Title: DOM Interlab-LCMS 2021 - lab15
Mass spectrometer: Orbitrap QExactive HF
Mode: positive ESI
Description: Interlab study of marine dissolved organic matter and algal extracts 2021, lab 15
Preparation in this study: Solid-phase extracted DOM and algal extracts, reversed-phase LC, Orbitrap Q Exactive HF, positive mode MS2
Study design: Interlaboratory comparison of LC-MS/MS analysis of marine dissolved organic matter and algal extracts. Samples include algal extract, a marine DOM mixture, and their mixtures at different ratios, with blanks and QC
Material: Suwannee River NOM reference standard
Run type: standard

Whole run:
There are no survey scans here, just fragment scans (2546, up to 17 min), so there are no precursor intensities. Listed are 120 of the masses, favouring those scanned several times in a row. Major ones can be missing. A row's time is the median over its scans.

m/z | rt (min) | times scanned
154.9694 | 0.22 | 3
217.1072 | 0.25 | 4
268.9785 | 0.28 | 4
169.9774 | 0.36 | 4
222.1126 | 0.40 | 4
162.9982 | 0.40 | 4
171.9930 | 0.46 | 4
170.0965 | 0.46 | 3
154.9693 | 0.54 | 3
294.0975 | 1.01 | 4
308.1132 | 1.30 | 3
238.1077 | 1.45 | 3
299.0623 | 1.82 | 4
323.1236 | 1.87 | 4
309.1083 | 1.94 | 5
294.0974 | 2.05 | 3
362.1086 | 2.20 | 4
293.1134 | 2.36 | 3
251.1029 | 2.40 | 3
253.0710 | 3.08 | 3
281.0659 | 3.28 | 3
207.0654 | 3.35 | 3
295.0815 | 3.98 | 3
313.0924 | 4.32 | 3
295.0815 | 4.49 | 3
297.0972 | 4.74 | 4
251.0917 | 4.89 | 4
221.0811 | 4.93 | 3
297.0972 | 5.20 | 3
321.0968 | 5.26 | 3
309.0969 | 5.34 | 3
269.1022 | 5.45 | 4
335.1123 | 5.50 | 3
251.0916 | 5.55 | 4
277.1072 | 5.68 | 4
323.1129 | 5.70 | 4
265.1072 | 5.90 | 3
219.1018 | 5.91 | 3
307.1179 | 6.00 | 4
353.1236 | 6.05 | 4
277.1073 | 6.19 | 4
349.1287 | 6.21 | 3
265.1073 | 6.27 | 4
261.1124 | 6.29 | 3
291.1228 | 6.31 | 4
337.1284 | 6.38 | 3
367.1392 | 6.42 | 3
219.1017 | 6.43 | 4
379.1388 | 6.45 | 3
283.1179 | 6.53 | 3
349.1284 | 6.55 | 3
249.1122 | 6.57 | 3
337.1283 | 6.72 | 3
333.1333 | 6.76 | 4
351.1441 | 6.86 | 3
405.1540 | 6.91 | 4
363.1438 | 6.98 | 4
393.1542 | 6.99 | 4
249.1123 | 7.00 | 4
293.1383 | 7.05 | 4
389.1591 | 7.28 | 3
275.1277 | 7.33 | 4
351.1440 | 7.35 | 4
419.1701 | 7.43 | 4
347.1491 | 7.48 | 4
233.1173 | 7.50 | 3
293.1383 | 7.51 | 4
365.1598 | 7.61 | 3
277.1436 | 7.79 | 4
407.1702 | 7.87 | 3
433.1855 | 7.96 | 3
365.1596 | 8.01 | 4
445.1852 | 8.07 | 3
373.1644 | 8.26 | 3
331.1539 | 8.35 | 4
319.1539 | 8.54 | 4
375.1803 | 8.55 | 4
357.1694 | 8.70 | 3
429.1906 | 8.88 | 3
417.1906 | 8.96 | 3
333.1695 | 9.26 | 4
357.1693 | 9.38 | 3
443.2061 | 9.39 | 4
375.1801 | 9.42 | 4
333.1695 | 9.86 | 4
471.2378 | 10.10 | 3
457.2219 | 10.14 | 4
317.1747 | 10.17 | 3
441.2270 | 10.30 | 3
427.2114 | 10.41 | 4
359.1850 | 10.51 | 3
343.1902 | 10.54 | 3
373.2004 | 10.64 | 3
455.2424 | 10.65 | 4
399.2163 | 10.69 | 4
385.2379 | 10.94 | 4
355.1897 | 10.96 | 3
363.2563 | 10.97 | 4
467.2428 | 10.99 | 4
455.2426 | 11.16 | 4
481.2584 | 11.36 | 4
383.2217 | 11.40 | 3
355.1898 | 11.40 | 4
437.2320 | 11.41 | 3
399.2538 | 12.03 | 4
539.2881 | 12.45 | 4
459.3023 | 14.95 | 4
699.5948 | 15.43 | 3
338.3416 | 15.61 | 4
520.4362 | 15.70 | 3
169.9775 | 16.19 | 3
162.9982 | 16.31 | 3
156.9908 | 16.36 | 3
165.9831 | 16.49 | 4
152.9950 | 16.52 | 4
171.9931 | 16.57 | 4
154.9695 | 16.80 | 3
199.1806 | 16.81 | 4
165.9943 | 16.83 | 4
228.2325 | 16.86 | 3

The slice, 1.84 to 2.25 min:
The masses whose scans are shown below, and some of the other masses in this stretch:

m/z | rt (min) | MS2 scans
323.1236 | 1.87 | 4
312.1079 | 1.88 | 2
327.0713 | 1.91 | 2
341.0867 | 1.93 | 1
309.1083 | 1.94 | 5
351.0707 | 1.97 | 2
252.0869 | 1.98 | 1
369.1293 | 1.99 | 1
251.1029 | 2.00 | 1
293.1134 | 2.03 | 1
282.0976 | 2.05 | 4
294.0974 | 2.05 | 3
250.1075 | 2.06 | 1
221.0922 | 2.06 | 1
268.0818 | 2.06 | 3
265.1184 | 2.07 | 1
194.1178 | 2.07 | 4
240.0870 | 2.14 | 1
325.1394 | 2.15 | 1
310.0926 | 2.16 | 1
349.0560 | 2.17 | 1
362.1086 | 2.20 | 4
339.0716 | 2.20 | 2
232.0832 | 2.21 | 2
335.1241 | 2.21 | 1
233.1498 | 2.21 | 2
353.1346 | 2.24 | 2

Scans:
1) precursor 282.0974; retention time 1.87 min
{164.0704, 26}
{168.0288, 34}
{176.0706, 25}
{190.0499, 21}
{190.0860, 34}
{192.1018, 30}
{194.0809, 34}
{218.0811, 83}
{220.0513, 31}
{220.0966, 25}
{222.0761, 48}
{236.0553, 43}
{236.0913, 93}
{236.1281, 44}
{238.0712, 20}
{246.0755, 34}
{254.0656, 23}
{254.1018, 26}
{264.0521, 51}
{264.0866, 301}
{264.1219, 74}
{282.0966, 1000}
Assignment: Precursor loses C2H4O2 to 222.0761, CH2O2 + H2O to 218.0811. No confident formula. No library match.

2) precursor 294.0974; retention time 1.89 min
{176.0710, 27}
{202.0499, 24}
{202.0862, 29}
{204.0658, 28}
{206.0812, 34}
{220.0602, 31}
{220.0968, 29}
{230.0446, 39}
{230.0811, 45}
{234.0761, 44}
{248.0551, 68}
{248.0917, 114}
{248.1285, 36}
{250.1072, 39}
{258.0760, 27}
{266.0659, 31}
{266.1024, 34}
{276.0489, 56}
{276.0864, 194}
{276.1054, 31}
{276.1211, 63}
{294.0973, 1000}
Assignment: C14H16NO6+; most likely C14H15NO6 as [M+H]+. No structure assigned.

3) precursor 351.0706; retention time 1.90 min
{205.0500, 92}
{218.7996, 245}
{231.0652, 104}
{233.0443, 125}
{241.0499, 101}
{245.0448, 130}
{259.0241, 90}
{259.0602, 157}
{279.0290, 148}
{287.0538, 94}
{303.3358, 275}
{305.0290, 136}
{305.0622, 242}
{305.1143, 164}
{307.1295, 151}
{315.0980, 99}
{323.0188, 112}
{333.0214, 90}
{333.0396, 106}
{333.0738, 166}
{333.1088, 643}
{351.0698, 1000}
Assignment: Best ion formula, uncertain: C16H15O9+.

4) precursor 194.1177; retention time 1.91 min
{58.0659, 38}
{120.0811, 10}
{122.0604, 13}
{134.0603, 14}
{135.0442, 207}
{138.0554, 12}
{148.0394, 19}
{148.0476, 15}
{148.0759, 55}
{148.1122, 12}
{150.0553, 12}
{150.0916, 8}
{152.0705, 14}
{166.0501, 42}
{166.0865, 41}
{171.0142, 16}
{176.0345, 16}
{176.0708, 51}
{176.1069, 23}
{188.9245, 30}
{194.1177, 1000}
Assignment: C11H16NO2+; most likely C11H15NO2 as [M+H]+. No structure assigned. Confidence 0.82.
Assigned peaks: 58.0659 C3H8N+; 120.0811 C8H10N+ loss of C3H6O2; 122.0604 C7H8NO+ loss of C4H8O; 134.0603 C8H8NO+ loss of C3H8O; 135.0442 C8H7O2+ loss of C3H9N; 138.0554 C7H8NO2+ loss of C4H8; 148.0759 C9H10NO+ loss of C2H6O; 148.1122 C10H14N+ loss of CH2O2; 150.0553 C8H8NO2+ loss of C3H8; 150.0916 C9H12NO+ loss of C2H4O; 152.0705 C8H10NO2+ loss of C3H6; 166.0865 C9H12NO2+ loss of C2H4; 176.1069 C11H14NO+ loss of H2O; 194.1177 precursor

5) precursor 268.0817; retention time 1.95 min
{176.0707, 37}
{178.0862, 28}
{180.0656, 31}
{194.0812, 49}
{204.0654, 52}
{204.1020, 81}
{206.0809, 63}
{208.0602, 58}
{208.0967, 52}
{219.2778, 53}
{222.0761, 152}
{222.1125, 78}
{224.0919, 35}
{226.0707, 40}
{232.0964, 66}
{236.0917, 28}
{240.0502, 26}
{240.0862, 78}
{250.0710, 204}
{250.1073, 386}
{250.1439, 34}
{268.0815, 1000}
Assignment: C12H14NO6+; most likely C12H13NO6 as [M+H]+. No structure assigned.

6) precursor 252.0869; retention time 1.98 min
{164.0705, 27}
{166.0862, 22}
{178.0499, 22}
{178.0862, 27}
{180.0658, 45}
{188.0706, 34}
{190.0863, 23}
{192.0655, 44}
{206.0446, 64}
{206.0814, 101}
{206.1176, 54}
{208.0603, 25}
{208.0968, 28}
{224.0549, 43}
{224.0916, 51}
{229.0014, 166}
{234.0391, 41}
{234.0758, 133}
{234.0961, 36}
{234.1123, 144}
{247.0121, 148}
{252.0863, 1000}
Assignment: Precursor loses CH2O2 to 206.0814, C2H4O2 to 192.0655, CH2O2 + H2O to 188.0706, C2H2O3 to 178.0862. No confident formula. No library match.

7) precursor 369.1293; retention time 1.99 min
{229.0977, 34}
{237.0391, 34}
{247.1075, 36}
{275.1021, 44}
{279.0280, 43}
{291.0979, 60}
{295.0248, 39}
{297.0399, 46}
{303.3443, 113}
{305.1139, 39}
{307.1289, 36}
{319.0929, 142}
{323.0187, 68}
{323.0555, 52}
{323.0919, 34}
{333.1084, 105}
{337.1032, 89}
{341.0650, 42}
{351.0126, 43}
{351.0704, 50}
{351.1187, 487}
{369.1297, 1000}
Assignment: Composition C16H21N2O8+; not identified further. This scan alone may not settle the call.

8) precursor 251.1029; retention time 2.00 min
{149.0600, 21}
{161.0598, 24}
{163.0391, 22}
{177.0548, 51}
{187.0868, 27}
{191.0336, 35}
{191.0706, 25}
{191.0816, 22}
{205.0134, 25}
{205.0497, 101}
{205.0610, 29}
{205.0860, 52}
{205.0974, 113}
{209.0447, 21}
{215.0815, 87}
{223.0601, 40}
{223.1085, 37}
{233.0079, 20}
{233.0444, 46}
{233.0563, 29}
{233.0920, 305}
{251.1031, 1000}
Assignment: Composition C12H15N2O4+; not identified further.

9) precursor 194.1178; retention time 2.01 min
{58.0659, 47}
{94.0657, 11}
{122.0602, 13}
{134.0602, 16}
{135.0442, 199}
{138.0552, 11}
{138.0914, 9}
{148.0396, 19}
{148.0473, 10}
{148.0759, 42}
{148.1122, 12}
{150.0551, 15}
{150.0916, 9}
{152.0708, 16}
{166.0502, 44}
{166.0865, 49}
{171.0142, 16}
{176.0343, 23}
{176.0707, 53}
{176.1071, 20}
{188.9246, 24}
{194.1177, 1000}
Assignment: C11H16NO2+; most likely C11H15NO2 as [M+H]+. No structure assigned. Confidence 0.83.
Assigned peaks: 58.0659 C3H8N+; 94.0657 C6H8N+; 122.0602 C7H8NO+ loss of C4H8O; 134.0602 C8H8NO+ loss of C3H8O; 135.0442 C8H7O2+ loss of C3H9N; 138.0552 C7H8NO2+ loss of C4H8; 138.0914 C8H12NO+ loss of C3H4O; 148.0759 C9H10NO+ loss of C2H6O; 148.1122 C10H14N+ loss of CH2O2; 150.0551 C8H8NO2+ loss of C3H8; 150.0916 C9H12NO+ loss of C2H4O; 152.0708 C8H10NO2+ loss of C3H6; 166.0865 C9H12NO2+ loss of C2H4; 176.1071 C11H14NO+ loss of H2O; 194.1177 precursor

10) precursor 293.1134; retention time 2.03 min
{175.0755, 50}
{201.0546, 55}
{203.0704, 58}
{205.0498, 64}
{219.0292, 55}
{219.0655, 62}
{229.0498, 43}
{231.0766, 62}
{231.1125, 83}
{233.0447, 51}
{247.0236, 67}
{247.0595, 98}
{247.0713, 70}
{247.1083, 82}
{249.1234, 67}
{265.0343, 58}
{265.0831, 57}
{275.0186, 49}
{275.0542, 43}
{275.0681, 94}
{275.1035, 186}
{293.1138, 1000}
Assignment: C14H17N2O5+; most likely C14H16N2O5 as [M+H]+. No structure assigned. Confidence 0.73.
Assigned peaks: 175.0755 C11H11O2+; 201.0546 C12H9O3+ loss of C2H8N2O2; 203.0704 C12H11O3+ loss of C2H6N2O2; 205.0498 C11H9O4+ loss of C3H8N2O; 219.0292 C11H7O5+ loss of C3H10N2; 219.0655 C12H11O4+ loss of C2H6N2O; 229.0498 C13H9O4+; 231.0766 C12H11N2O3+ loss of C2H6O2; 233.0447 C12H9O5+ loss of C2H8N2; 247.1083 C13H15N2O3+ loss of CH2O2; 265.0831 C12H13N2O5+ loss of C2H4; 275.1035 C14H15N2O4+ loss of H2O; 293.1138 precursor

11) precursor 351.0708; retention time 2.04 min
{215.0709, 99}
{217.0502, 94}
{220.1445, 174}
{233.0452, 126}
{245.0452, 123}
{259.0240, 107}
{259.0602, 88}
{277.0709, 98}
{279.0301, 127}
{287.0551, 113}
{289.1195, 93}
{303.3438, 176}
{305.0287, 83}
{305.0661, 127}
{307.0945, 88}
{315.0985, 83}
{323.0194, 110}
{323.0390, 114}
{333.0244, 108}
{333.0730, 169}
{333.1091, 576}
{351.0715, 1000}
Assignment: Best ion formula, uncertain: C16H15O9+.

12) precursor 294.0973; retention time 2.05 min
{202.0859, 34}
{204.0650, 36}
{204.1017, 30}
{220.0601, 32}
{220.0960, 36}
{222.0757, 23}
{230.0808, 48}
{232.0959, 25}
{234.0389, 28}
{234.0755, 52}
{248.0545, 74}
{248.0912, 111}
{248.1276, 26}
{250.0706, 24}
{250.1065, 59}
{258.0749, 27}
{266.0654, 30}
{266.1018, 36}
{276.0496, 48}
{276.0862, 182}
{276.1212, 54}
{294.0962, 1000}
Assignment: No confident formula. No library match.

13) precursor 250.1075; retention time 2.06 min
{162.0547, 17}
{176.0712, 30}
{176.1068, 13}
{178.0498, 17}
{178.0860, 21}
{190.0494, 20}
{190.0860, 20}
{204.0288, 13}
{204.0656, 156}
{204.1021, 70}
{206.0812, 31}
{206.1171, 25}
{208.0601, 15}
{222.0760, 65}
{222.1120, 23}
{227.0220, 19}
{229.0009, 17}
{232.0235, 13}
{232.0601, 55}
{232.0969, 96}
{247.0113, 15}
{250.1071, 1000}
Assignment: Best ion formula, uncertain: C13H16NO4+. May be an in-source fragment. Confidence 0.67.
Assigned peaks: 162.0547 C9H8NO2+ loss of C4H8O2; 176.0712 C10H10NO2+ loss of C3H6O2; 176.1068 C11H14NO+ loss of C2H2O3; 178.0498 C9H8NO3+ loss of C4H8O; 204.0656 C11H10NO3+ loss of C2H6O; 204.1021 C12H14NO2+ loss of CH2O2; 206.0812 C11H12NO3+ loss of C2H4O; 232.0969 C13H14NO3+ loss of H2O; 250.1071 precursor

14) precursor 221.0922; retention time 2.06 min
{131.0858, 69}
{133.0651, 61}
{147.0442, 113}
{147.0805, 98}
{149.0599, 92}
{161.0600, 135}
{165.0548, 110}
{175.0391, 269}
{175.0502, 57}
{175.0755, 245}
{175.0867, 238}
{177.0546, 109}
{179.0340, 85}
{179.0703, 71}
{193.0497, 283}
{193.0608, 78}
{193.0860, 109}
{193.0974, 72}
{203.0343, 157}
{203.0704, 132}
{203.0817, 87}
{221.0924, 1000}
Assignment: C11H13N2O3+; most likely C11H12N2O3 as [M+H]+. No structure assigned. Confidence 0.78.
Assigned peaks: 131.0858 C10H11+ loss of CH2N2O3; 133.0651 C9H9O+ loss of C2H4N2O2; 147.0442 C9H7O2+ loss of C2H6N2O; 147.0805 C10H11O+ loss of CH2N2O2; 149.0599 C9H9O2+ loss of C2H4N2O; 161.0600 C10H9O2+ loss of CH4N2O; 165.0548 C9H9O3+ loss of C2H4N2; 175.0391 C10H7O3+ loss of CH6N2; 175.0502 C9H7N2O2+ loss of C2H6O; 175.0867 C10H11N2O+ loss of CH2O2; 177.0546 C10H9O3+ loss of CH4N2; 179.0703 C10H11O3+ loss of CH2N2; 193.0608 C9H9N2O3+ loss of C2H4; 193.0974 C10H13N2O2+ loss of CO; 203.0817 C11H11N2O2+ loss of H2O; 221.0924 precursor

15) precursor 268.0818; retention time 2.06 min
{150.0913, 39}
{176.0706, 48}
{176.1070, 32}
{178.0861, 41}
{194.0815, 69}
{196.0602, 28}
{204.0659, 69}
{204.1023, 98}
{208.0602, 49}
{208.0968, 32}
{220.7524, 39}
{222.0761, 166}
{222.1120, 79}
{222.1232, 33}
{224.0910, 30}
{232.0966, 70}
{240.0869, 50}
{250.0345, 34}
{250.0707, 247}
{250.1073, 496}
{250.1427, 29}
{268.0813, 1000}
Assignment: Best ion formula, uncertain: C12H14NO6+. This spectrum alone may not be enough to confirm it.

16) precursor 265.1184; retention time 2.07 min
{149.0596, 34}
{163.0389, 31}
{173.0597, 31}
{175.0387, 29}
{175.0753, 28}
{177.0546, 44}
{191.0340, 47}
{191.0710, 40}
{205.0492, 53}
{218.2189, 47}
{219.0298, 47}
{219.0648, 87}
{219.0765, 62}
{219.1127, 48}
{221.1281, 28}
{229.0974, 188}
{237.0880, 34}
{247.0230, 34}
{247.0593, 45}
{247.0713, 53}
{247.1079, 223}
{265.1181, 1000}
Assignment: C13H17N2O4+; most likely C13H16N2O4 as [M+H]+. No structure assigned. Confidence 0.79.
Assigned peaks: 149.0596 C9H9O2+; 163.0389 C9H7O3+; 173.0597 C11H9O2+ loss of C2H8N2O2; 175.0753 C11H11O2+ loss of C2H6N2O2; 177.0546 C10H9O3+ loss of C3H8N2O; 191.0340 C10H7O4+ loss of C3H10N2; 191.0710 C11H11O3+ loss of C2H6N2O; 219.0765 C11H11N2O3+ loss of C2H6O; 229.0974 C13H13N2O2+ loss of 2 H2O; 237.0880 C11H13N2O4+ loss of C2H4; 247.1079 C13H15N2O3+ loss of H2O; 265.1181 precursor

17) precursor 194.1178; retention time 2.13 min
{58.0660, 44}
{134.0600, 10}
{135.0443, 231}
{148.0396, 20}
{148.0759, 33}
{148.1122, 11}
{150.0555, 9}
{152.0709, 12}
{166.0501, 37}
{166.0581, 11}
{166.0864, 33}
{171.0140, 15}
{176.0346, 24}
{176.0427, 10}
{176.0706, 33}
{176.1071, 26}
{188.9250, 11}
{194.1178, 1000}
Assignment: C11H16NO2+; most likely C11H15NO2 as [M+H]+. No structure assigned. Confidence 0.86.
Structure candidates for C11H15NO2 [M+H]+, most likely first: 2-phenyl-2-(propylamino)acetic acid, CCCNC(C(=O)O)c1ccccc1, p=0.13; something else, p=0.87
Assigned peaks: 58.0660 C3H8N+; 134.0600 C8H8NO+ loss of C3H8O; 135.0443 C8H7O2+ loss of C3H9N; 148.0759 C9H10NO+ loss of C2H6O; 148.1122 C10H14N+ loss of CH2O2; 150.0555 C8H8NO2+ loss of C3H8; 152.0709 C8H10NO2+ loss of C3H6; 166.0864 C9H12NO2+ loss of C2H4; 176.1071 C11H14NO+ loss of H2O; 194.1178 precursor

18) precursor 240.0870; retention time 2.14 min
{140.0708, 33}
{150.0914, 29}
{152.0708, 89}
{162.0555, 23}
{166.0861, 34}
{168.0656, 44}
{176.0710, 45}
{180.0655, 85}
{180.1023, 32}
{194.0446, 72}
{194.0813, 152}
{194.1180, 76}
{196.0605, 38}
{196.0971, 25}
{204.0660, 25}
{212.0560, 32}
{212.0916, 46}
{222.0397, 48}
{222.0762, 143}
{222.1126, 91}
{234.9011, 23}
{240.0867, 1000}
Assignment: C11H14NO5+; most likely C11H13NO5 as [M+H]+. No structure assigned. Confidence 0.91.
Assigned peaks: 140.0708 C7H10NO2+; 150.0914 C9H12NO+ loss of C2H2O4; 152.0708 C8H10NO2+ loss of C3H4O3; 162.0555 C9H8NO2+ loss of C2H6O3; 166.0861 C9H12NO2+ loss of C2H2O3; 168.0656 C8H10NO3+ loss of C3H4O2; 176.0710 C10H10NO2+ loss of CH2O2 + H2O; 180.0655 C9H10NO3+ loss of C2H4O2; 194.0813 C10H12NO3+ loss of CH2O2; 196.0605 C9H10NO4+ loss of C2H4O; 196.0971 C10H14NO3+ loss of CO2; 204.0660 C11H10NO3+ loss of 2 H2O; 212.0560 C9H10NO5+ loss of C2H4; 222.0762 C11H12NO4+ loss of H2O; 240.0867 precursor

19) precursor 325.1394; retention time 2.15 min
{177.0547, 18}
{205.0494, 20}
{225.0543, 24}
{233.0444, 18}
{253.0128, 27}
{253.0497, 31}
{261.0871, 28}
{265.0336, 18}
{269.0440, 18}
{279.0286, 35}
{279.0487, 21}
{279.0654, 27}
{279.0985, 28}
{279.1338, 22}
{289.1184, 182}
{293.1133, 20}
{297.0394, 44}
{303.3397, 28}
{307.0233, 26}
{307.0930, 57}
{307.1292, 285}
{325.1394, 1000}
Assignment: Best ion formula, uncertain: C15H21N2O6+. Confidence 0.62.
Structure candidates for C15H20N2O6 [M+H]+, most likely first: Quinoxalinedione + 2Methyl +, Cc1cc2[nH]c(=O)c(=O)n(CC(O)C(O)C(O)CO)c2cc1C, p=0.16; something else, p=0.84
Assigned peaks: 177.0547 C10H9O3+; 261.0871 C13H13N2O4+; 279.0985 C13H15N2O5+ loss of C2H6O; 289.1184 C15H17N2O4+ loss of 2 H2O; 307.1292 C15H19N2O5+ loss of H2O; 325.1394 precursor

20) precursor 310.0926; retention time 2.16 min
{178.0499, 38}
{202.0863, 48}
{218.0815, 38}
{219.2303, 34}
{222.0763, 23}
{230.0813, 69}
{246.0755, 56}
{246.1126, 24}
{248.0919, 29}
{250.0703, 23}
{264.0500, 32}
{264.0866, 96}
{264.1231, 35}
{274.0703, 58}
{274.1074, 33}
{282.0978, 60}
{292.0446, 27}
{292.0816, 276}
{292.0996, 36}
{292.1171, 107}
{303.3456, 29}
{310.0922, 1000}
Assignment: Best ion formula, uncertain: C14H16NO7+.

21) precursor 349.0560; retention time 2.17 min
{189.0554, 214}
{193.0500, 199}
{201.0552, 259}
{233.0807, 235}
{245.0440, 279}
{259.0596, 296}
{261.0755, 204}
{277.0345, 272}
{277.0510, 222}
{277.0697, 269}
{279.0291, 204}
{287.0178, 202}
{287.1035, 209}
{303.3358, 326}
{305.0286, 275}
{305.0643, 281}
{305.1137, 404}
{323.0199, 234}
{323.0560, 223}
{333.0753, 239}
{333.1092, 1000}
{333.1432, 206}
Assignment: Best ion formula, uncertain: C16H13O9+.

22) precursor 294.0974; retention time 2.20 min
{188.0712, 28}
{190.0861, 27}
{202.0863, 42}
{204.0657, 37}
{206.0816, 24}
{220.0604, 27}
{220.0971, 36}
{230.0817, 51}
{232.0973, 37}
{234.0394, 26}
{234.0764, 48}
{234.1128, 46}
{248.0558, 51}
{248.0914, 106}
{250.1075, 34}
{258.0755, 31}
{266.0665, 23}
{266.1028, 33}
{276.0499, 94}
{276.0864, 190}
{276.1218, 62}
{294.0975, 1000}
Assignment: C14H16NO6+; most likely C14H15NO6 as [M+H]+. No structure assigned.

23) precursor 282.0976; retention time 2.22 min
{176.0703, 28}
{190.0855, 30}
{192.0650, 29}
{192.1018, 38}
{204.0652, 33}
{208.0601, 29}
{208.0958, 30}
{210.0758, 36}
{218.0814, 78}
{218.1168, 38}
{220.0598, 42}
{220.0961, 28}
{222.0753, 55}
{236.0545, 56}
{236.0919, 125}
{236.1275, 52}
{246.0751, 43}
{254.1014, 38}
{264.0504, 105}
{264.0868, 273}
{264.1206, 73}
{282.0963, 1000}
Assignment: Precursor loses CH2O2 to 236.0919, CH2O2 + H2O to 218.0814. No confident formula. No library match.

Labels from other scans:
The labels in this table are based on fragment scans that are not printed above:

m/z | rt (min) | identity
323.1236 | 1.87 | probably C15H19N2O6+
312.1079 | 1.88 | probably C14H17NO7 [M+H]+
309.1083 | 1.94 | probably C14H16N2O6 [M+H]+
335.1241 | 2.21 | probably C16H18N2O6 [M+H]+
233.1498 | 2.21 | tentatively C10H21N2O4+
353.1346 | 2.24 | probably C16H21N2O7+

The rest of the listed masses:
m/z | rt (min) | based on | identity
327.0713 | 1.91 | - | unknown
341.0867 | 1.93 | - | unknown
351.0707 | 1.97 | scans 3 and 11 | tentatively C16H15O9+
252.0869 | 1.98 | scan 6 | unknown
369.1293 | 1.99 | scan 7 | probably C16H21N2O8+
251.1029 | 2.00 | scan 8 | probably C12H15N2O4+
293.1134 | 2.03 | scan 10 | probably C14H16N2O5 [M+H]+
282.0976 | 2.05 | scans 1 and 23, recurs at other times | unknown (perhaps background, or a peak's tail)
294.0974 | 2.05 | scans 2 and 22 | probably C14H15NO6 [M+H]+
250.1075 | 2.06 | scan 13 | tentatively C13H16NO4+
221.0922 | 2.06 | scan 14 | probably C11H12N2O3 [M+H]+
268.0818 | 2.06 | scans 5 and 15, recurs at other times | probably C12H13NO6 [M+H]+ (perhaps background, or a peak's tail)
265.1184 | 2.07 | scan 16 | probably C13H16N2O4 [M+H]+
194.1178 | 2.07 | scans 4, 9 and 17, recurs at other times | probably C11H15NO2 [M+H]+ (perhaps background, or a peak's tail)
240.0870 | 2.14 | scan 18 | probably C11H13NO5 [M+H]+
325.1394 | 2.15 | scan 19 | tentatively C15H21N2O6+
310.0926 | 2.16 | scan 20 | tentatively C14H16NO7+
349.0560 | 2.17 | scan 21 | tentatively C16H13O9+
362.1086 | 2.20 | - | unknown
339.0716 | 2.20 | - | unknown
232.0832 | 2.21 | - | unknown